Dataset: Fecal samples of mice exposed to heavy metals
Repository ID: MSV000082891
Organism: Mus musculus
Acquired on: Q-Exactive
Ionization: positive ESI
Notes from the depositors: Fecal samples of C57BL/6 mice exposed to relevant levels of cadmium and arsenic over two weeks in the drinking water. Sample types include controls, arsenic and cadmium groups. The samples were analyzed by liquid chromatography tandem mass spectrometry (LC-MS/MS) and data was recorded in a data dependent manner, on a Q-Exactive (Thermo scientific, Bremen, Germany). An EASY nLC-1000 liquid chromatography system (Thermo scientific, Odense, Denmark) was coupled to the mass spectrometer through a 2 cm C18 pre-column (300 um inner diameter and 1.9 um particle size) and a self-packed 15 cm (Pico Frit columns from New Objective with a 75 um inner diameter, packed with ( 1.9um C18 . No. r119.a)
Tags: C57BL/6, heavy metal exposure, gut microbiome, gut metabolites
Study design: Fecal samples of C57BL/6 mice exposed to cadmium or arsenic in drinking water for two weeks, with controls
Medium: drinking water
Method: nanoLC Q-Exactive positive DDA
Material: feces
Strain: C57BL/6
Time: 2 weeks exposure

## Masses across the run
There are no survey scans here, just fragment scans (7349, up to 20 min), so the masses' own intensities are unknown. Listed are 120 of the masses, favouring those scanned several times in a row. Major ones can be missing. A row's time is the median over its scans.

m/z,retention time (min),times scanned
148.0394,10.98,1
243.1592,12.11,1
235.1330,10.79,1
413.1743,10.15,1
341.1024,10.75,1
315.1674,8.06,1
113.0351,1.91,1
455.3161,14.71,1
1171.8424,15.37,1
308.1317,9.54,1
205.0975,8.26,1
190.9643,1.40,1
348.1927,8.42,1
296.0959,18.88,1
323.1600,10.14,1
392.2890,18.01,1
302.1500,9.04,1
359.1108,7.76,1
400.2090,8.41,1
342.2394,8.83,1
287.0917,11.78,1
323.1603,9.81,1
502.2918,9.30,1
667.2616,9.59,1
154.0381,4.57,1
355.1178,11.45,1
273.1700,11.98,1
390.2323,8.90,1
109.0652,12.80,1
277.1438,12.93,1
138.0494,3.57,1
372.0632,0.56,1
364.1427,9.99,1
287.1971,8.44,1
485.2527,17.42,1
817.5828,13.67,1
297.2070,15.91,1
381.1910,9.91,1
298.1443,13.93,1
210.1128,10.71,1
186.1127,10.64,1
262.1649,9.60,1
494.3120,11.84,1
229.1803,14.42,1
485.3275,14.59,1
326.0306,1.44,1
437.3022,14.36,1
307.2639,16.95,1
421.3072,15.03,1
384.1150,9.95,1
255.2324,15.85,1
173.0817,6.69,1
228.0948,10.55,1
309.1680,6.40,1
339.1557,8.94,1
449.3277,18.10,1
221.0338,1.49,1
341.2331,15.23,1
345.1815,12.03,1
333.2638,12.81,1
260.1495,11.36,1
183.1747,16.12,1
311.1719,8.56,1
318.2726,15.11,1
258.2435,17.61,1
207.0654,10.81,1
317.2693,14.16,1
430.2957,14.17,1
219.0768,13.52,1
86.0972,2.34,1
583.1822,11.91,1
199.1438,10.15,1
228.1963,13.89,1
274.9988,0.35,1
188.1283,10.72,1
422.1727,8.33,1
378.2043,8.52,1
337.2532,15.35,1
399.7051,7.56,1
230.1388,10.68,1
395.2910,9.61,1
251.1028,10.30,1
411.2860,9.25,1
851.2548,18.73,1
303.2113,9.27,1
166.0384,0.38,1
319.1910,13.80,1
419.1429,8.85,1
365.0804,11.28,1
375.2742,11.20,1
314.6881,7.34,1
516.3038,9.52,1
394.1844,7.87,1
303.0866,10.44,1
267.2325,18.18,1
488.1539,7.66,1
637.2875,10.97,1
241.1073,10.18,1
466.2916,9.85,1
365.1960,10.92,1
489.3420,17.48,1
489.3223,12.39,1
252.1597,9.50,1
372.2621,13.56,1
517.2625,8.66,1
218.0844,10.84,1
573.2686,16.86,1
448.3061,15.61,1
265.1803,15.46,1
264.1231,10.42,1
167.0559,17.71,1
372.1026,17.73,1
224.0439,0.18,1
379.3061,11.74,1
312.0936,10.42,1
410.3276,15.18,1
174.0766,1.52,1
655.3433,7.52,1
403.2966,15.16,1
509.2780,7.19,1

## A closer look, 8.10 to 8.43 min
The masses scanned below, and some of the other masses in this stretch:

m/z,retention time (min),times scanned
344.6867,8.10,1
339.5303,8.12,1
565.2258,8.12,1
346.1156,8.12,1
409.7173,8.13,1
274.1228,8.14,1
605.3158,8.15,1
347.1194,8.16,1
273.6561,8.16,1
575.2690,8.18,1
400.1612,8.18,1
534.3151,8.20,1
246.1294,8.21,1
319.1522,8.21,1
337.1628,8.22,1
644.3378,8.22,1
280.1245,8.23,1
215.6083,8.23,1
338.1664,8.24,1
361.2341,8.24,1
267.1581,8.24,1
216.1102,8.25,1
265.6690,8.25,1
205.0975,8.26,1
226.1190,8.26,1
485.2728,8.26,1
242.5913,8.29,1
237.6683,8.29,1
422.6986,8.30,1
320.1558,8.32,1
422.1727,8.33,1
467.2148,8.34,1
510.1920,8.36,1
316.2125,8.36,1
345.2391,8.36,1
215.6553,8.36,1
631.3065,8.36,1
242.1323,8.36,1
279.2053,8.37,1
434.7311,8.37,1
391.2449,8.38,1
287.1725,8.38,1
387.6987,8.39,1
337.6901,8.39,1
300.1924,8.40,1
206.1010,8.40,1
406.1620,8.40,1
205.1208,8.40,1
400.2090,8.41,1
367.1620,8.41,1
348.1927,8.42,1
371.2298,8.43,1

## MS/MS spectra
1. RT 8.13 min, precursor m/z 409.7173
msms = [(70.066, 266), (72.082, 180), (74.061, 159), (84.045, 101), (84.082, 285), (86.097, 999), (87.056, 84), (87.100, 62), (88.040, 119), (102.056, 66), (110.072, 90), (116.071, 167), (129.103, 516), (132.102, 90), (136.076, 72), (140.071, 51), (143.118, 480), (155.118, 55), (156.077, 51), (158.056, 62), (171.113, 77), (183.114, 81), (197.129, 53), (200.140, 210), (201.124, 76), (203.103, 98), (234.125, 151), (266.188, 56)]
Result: Low-mass fragments fit 156.077 C6H10N3O2+, 116.071 C5H10NO2+, 102.056 C4H8NO2+, 88.040 C3H6NO2+, 87.056 C3H7N2O+, 86.097 C5H12N+, 84.082 C5H10N+, 84.045 C4H6NO+, 74.061 C3H8NO+, 72.082 C4H10N+, 70.066 C4H8N+. No formula scored well. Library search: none.

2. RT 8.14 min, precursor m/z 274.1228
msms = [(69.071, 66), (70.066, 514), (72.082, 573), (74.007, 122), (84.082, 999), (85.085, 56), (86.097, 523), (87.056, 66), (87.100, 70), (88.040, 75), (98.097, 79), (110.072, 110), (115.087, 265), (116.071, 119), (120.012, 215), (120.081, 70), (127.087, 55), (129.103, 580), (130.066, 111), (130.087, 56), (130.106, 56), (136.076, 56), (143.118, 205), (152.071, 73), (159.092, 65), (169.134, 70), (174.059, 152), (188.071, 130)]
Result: Candidate ion formulas, none certain: C11H20N3O3S+ 0.65. Top candidate: [M+H]+ of C11H19N3O3S. Under C11H20N3O3S+: peaks explained: 174.059 C7H12NO2S+, 169.134 C9H17N2O+, 159.092 C10H11N2+, 152.071 C8H10NO2+, 143.118 C7H15N2O+, 136.076 C8H10NO+, 130.087 C6H12NO2+, 130.066 C9H8N+, 129.103 C6H13N2O+, 127.087 C6H11N2O+, 120.081 C8H10N+, 120.012 C3H6NO2S+, 116.071 C5H10NO2+, 115.087 C5H11N2O+, 110.072 C5H8N3+, 98.097 C6H12N+, 88.040 C3H6NO2+, 87.056 C3H7N2O+, 86.097 C5H12N+, 84.082 C5H10N+, 74.007 C2H4NS+, 72.082 C4H10N+, 70.066 C4H8N+, 69.071 C5H9+. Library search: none.

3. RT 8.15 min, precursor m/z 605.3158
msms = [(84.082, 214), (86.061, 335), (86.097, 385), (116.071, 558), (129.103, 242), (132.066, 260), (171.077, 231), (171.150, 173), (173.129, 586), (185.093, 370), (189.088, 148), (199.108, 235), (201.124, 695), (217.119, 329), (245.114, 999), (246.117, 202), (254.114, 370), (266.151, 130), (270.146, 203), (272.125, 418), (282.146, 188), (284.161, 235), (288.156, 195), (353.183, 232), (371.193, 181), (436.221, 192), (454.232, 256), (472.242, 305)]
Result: Low-mass fragments fit 171.077 C7H11N2O3+, 132.066 C5H10NO3+, 116.071 C5H10NO2+, 86.097 C5H12N+, 86.061 C4H8NO+, 84.082 C5H10N+. Candidate ion formulas, none certain: C25H45N6O11+ 0.13. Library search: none.

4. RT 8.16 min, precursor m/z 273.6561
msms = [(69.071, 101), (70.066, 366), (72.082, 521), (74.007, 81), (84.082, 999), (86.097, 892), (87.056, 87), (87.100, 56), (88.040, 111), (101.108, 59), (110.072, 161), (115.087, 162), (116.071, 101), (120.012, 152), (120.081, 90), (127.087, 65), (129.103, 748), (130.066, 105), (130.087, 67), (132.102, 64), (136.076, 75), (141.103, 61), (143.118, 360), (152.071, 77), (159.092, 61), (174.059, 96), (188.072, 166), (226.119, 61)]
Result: Low-mass fragments fit 72.082 C4H10N+, 70.066 C4H8N+, 69.071 C5H9+. No formula scored well. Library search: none.

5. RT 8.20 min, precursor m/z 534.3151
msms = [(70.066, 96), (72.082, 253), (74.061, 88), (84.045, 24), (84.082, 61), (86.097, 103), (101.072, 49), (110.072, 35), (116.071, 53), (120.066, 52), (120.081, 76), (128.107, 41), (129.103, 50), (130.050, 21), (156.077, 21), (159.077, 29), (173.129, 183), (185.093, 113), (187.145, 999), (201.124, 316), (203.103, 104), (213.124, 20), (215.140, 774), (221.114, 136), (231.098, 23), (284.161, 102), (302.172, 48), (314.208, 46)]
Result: C23H44N5O9+; most likely C23H43N5O9 as [M+H]+. No structure assigned. Confidence 0.98. Class: Carboxylic acids and derivatives.
Fragment ions: 314.208: C15H28N3O4+; 302.172: C13H24N3O5+; 284.161: C13H22N3O4+; 221.114: C8H17N2O5+; 215.140: C10H19N2O3+; 203.103: C8H15N2O4+; 201.124: C9H17N2O3+; 187.145: C9H19N2O2+; 185.093: C8H13N2O3+; 173.129: C8H17N2O2+; 129.103: C6H13N2O+; 128.107: C7H14NO+; 120.081: C8H10N+; 120.066: C4H10NO3+; 116.071: C5H10NO2+; 101.072: C4H9N2O+; 86.097: C5H12N+; 84.082: C5H10N+; 74.061: C3H8NO+; 72.082: C4H10N+; 70.066: C4H8N+

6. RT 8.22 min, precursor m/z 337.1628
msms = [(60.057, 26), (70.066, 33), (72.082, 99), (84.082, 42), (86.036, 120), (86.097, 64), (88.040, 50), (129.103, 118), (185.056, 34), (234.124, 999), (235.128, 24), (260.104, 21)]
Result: Likely metal adduct ion. Confidence 0.54.

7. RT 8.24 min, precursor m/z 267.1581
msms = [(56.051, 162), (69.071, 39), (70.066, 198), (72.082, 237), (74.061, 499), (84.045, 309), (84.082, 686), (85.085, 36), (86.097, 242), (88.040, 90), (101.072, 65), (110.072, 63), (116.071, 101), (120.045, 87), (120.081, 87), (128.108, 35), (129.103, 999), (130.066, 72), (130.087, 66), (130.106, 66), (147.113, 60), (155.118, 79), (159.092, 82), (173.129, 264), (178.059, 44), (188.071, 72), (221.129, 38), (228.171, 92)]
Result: Low-mass fragments fit 159.092 C10H11N2+, 147.113 C6H15N2O2+, 130.066 C9H8N+, 120.081 C8H10N+, 116.071 C5H10NO2+, 101.072 C4H9N2O+, 88.040 C3H6NO2+, 86.097 C5H12N+, 84.082 C5H10N+, 74.061 C3H8NO+, 72.082 C4H10N+, 70.066 C4H8N+, 56.051 C3H6N+. No formula scored well. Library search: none.

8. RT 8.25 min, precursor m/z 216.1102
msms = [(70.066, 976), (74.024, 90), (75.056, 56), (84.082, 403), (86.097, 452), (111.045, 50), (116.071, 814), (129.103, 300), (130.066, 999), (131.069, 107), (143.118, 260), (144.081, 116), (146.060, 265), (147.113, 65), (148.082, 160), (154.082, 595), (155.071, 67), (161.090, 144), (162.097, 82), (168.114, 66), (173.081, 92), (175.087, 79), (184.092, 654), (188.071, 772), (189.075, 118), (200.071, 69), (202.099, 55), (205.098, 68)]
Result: Low-mass fragments fit 168.114 C8H14N3O+, 147.113 C6H15N2O2+, 86.097 C5H12N+, 84.082 C5H10N+, 75.056 C2H7N2O+, 70.066 C4H8N+. No formula scored well. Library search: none.

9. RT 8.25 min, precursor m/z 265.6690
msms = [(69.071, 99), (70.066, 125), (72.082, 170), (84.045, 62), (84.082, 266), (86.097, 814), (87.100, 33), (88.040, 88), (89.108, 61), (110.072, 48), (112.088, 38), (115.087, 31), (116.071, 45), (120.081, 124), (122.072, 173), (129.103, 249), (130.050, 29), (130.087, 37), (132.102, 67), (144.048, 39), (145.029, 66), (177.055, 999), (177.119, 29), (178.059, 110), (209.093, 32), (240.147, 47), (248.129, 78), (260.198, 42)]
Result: No formula scored well. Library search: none.

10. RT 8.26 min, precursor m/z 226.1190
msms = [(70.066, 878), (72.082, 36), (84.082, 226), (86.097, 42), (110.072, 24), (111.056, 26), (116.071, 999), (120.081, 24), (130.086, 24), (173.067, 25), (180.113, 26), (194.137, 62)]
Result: C10H16N3O3+; most likely C10H15N3O3 as [M+H]+. No structure assigned. Confidence 0.84. Class: Carboxylic acids and derivatives.
Fragment ions: 116.071: C5H10NO2+; 86.097: C5H12N+; 84.082: C5H10N+; 70.066: C4H8N+

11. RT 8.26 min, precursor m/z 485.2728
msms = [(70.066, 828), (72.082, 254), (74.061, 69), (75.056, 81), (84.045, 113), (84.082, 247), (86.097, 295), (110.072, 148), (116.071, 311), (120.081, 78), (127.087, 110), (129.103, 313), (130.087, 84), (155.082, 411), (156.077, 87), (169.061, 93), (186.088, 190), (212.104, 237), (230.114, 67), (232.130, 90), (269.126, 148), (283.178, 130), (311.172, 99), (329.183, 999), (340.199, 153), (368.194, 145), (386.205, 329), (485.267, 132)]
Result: C21H37N6O7+; most likely C21H36N6O7 as [M+H]+. No structure assigned. Confidence 0.96. Class: Polypeptides.
Fragment ions: 386.205: C16H28N5O6+ (loss of C5H9NO); 368.194: C16H26N5O5+; 340.199: C15H26N5O4+; 329.183: C14H25N4O5+; 311.172: C14H23N4O4+; 269.126: C11H17N4O4+; 232.130: C9H18N3O4+; 230.114: C9H16N3O4+; 212.104: C9H14N3O3+; 186.088: C7H12N3O3+; 169.061: C7H9N2O3+; 156.077: C6H10N3O2+; 155.082: C7H11N2O2+; 130.087: C6H12NO2+; 129.103: C6H13N2O+; 127.087: C6H11N2O+; 120.081: C8H10N+; 116.071: C5H10NO2+; 110.072: C5H8N3+; 86.097: C5H12N+; 84.082: C5H10N+; 84.045: C4H6NO+; 75.056: C2H7N2O+; 74.061: C3H8NO+; 72.082: C4H10N+; 70.066: C4H8N+

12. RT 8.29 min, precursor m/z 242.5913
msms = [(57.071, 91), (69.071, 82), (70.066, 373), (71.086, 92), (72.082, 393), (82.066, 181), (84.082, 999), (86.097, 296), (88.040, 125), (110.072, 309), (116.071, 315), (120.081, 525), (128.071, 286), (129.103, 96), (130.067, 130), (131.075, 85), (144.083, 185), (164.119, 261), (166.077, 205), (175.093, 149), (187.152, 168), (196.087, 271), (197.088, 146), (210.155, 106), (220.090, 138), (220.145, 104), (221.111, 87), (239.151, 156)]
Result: No formula scored well. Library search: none.

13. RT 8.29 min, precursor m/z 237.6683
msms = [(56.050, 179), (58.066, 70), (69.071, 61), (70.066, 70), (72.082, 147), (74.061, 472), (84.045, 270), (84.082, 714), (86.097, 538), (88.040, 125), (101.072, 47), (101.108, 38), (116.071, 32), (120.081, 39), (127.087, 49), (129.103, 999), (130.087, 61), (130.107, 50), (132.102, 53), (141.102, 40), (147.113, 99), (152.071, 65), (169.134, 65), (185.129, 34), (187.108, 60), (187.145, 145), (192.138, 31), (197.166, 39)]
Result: No formula scored well. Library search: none.

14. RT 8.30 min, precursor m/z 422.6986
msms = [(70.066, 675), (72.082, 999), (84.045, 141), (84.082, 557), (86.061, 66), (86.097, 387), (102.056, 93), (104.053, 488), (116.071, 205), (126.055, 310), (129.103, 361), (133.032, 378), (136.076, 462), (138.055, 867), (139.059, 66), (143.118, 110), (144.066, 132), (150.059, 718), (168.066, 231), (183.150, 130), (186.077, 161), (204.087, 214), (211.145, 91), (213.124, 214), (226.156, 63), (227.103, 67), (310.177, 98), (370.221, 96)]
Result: Low-mass fragments fit 144.066 C6H10NO3+, 116.071 C5H10NO2+, 102.056 C4H8NO2+, 86.097 C5H12N+, 86.061 C4H8NO+, 84.082 C5H10N+, 84.045 C4H6NO+, 72.082 C4H10N+, 70.066 C4H8N+. No formula scored well. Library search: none.

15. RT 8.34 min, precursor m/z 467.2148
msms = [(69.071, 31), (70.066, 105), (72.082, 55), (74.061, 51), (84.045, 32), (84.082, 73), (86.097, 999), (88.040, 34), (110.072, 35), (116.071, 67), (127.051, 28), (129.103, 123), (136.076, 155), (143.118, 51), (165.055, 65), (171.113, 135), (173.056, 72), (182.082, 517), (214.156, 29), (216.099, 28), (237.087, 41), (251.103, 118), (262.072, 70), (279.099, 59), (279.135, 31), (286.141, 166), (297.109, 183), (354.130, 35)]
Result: C21H31N4O8+; most likely C21H30N4O8 as [M+H]+. No structure assigned. Confidence 0.99. Class: Polypeptides.
Fragment ions: 297.109: C13H17N2O6+; 286.141: C12H20N3O5+; 279.099: C13H15N2O5+; 262.072: C13H12NO5+; 251.103: C12H15N2O4+; 237.087: C11H13N2O4+; 182.082: C9H12NO3+; 173.056: C6H9N2O4+; 171.113: C8H15N2O2+; 165.055: C9H9O3+; 143.118: C7H15N2O+; 136.076: C8H10NO+; 129.103: C6H13N2O+; 116.071: C5H10NO2+; 86.097: C5H12N+; 84.082: C5H10N+; 74.061: C3H8NO+; 72.082: C4H10N+; 70.066: C4H8N+
Ranked candidates for C21H30N4O8 [M+H]+: CCC(C)C(N)C(=O)NCC(=O)NC(CC(=O)O)C(=O)NC(Cc1ccc(O)cc1)C(=O)O (in silico) (0.17); something else (0.83)

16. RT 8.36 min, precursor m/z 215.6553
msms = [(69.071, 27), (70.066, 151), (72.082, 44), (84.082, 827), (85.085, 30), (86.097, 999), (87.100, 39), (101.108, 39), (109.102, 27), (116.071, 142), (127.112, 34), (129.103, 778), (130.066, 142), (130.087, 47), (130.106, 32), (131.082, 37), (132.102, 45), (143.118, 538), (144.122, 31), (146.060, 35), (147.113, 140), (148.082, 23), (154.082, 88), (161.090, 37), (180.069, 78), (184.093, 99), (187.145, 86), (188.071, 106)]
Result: No formula scored well. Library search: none.

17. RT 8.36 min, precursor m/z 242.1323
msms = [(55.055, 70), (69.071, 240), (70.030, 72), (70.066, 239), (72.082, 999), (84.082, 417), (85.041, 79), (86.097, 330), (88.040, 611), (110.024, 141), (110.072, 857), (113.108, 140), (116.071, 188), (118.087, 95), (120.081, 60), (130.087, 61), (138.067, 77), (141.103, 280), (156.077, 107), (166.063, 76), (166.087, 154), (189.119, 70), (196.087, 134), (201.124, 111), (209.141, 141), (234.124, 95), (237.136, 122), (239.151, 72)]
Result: Low-mass fragments fit 138.067 C6H8N3O+, 120.081 C8H10N+, 113.108 C6H13N2+, 86.097 C5H12N+, 85.041 C3H5N2O+, 84.082 C5H10N+, 72.082 C4H10N+, 70.066 C4H8N+, 70.030 C3H4NO+, 69.071 C5H9+, 55.055 C4H7+. No formula scored well. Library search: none.

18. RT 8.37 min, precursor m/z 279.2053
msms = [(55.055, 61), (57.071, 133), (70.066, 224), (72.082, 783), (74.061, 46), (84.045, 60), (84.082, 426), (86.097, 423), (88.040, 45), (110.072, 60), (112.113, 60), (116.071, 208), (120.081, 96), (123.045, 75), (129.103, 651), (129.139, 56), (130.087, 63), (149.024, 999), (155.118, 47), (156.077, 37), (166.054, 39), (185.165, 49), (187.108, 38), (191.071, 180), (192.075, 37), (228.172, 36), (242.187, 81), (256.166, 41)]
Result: Low-mass fragments fit 129.139 C7H17N2+, 120.081 C8H10N+, 116.071 C5H10NO2+, 112.113 C7H14N+, 86.097 C5H12N+, 84.082 C5H10N+, 84.045 C4H6NO+, 72.082 C4H10N+, 70.066 C4H8N+, 57.071 C4H9+, 55.055 C4H7+. No formula scored well. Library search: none.

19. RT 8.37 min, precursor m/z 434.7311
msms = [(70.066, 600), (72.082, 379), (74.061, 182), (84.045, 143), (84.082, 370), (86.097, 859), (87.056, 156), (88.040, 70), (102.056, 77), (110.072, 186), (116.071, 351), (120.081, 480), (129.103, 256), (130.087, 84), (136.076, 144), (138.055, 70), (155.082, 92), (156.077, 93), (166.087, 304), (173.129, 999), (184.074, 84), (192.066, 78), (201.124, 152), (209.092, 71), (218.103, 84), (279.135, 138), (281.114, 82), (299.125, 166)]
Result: Low-mass fragments fit 156.077 C6H10N3O2+, 120.081 C8H10N+, 116.071 C5H10NO2+, 102.056 C4H8NO2+, 88.040 C3H6NO2+, 87.056 C3H7N2O+, 86.097 C5H12N+, 84.082 C5H10N+, 84.045 C4H6NO+, 74.061 C3H8NO+, 72.082 C4H10N+, 70.066 C4H8N+. No formula scored well. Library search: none.

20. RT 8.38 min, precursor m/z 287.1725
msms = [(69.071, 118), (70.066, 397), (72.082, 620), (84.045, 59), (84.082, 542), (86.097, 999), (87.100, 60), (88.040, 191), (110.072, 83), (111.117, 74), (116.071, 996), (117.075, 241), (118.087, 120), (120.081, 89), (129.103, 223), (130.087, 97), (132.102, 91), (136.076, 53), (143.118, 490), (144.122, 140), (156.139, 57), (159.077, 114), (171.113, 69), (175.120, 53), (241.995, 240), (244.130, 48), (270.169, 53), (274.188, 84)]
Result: Low-mass fragments fit 159.077 C6H11N2O3+, 120.081 C8H10N+, 118.087 C5H12NO2+, 116.071 C5H10NO2+, 111.117 C8H15+, 88.040 C3H6NO2+, 86.097 C5H12N+, 84.082 C5H10N+, 84.045 C4H6NO+, 72.082 C4H10N+, 70.066 C4H8N+, 69.071 C5H9+. Candidate ion formulas, none certain: C12H23N4O4+ 0.15. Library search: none.

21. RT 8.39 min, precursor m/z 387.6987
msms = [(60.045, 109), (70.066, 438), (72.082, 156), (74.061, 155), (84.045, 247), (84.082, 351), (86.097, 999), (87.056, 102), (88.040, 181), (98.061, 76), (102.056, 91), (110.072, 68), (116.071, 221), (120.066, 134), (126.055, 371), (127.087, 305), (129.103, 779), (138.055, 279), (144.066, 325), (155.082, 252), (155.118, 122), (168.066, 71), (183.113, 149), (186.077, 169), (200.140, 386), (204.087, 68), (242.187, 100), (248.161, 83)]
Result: Low-mass fragments fit 144.066 C6H10NO3+, 120.066 C4H10NO3+, 116.071 C5H10NO2+, 110.072 C5H8N3+, 102.056 C4H8NO2+, 98.061 C5H8NO+, 88.040 C3H6NO2+, 87.056 C3H7N2O+, 86.097 C5H12N+, 84.082 C5H10N+, 84.045 C4H6NO+, 74.061 C3H8NO+, 72.082 C4H10N+, 70.066 C4H8N+, 60.045 C2H6NO+. No formula scored well. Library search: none.

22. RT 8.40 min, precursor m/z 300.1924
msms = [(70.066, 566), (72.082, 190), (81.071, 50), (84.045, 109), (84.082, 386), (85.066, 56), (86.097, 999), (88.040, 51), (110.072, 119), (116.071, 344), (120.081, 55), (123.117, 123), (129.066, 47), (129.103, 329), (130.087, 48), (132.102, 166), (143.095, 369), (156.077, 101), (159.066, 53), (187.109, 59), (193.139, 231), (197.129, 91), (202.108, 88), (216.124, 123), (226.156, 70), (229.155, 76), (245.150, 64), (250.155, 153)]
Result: C14H26N3O4+; most likely C14H25N3O4 as [M+H]+. No structure assigned. Confidence 0.94.
Fragment ions: 250.155: C13H20N3O2+; 245.150: C11H21N2O4+ (loss of C3H5N); 229.155: C11H21N2O3+ (loss of C3H5NO); 226.156: C11H20N3O2+ (loss of C3H6O2); 216.124: C10H18NO4+ (loss of C4H8N2); 202.108: C9H16NO4+ (loss of C5H10N2); 197.129: C10H17N2O2+; 187.109: C8H15N2O3+; 159.066: C7H11O4+; 156.077: C6H10N3O2+; 132.102: C6H14NO2+; 130.087: C6H12NO2+; 129.103: C6H13N2O+; 129.066: C5H9N2O2+; 123.117: C9H15+; 120.081: C8H10N+; 116.071: C5H10NO2+; 110.072: C5H8N3+; 88.040: C3H6NO2+; 86.097: C5H12N+; 85.066: C5H9O+; 84.082: C5H10N+; 84.045: C4H6NO+; 81.071: C6H9+; 72.082: C4H10N+; 70.066: C4H8N+

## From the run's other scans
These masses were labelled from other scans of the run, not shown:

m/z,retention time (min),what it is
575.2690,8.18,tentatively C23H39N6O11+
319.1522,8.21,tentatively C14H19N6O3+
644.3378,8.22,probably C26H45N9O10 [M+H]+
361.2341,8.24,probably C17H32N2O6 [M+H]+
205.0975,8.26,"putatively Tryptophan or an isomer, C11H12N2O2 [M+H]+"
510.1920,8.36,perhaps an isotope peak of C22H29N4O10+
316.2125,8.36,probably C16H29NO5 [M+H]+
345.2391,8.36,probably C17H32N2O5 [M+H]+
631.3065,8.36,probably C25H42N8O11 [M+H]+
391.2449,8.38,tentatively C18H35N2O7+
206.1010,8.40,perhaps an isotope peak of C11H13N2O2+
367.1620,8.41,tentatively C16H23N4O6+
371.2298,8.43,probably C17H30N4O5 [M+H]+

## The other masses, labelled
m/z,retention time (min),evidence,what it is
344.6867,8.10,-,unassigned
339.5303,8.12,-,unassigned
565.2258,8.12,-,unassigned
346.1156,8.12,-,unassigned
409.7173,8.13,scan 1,unassigned
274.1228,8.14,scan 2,unassigned
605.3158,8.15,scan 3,unassigned
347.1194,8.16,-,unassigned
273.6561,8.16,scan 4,unassigned
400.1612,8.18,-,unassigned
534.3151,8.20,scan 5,probably C23H43N5O9 [M+H]+
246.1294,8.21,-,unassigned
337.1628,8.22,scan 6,probably a metal adduct ion
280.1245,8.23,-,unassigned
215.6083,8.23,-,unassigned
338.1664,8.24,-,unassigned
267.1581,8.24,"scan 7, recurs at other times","unassigned (perhaps background, or a peak's tail)"
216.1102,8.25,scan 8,unassigned
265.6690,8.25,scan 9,unassigned
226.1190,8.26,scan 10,probably C10H15N3O3 [M+H]+
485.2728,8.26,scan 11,probably C21H36N6O7 [M+H]+
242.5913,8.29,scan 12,unassigned
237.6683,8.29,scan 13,unassigned
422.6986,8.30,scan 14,unassigned
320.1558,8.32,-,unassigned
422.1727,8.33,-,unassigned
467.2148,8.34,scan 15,probably C21H30N4O8 [M+H]+
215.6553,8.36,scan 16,unassigned
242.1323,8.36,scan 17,unassigned
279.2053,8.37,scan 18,unassigned
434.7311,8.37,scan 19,unassigned
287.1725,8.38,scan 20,unassigned
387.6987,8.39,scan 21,unassigned
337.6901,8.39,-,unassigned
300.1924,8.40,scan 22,probably C14H25N3O4 [M+H]+
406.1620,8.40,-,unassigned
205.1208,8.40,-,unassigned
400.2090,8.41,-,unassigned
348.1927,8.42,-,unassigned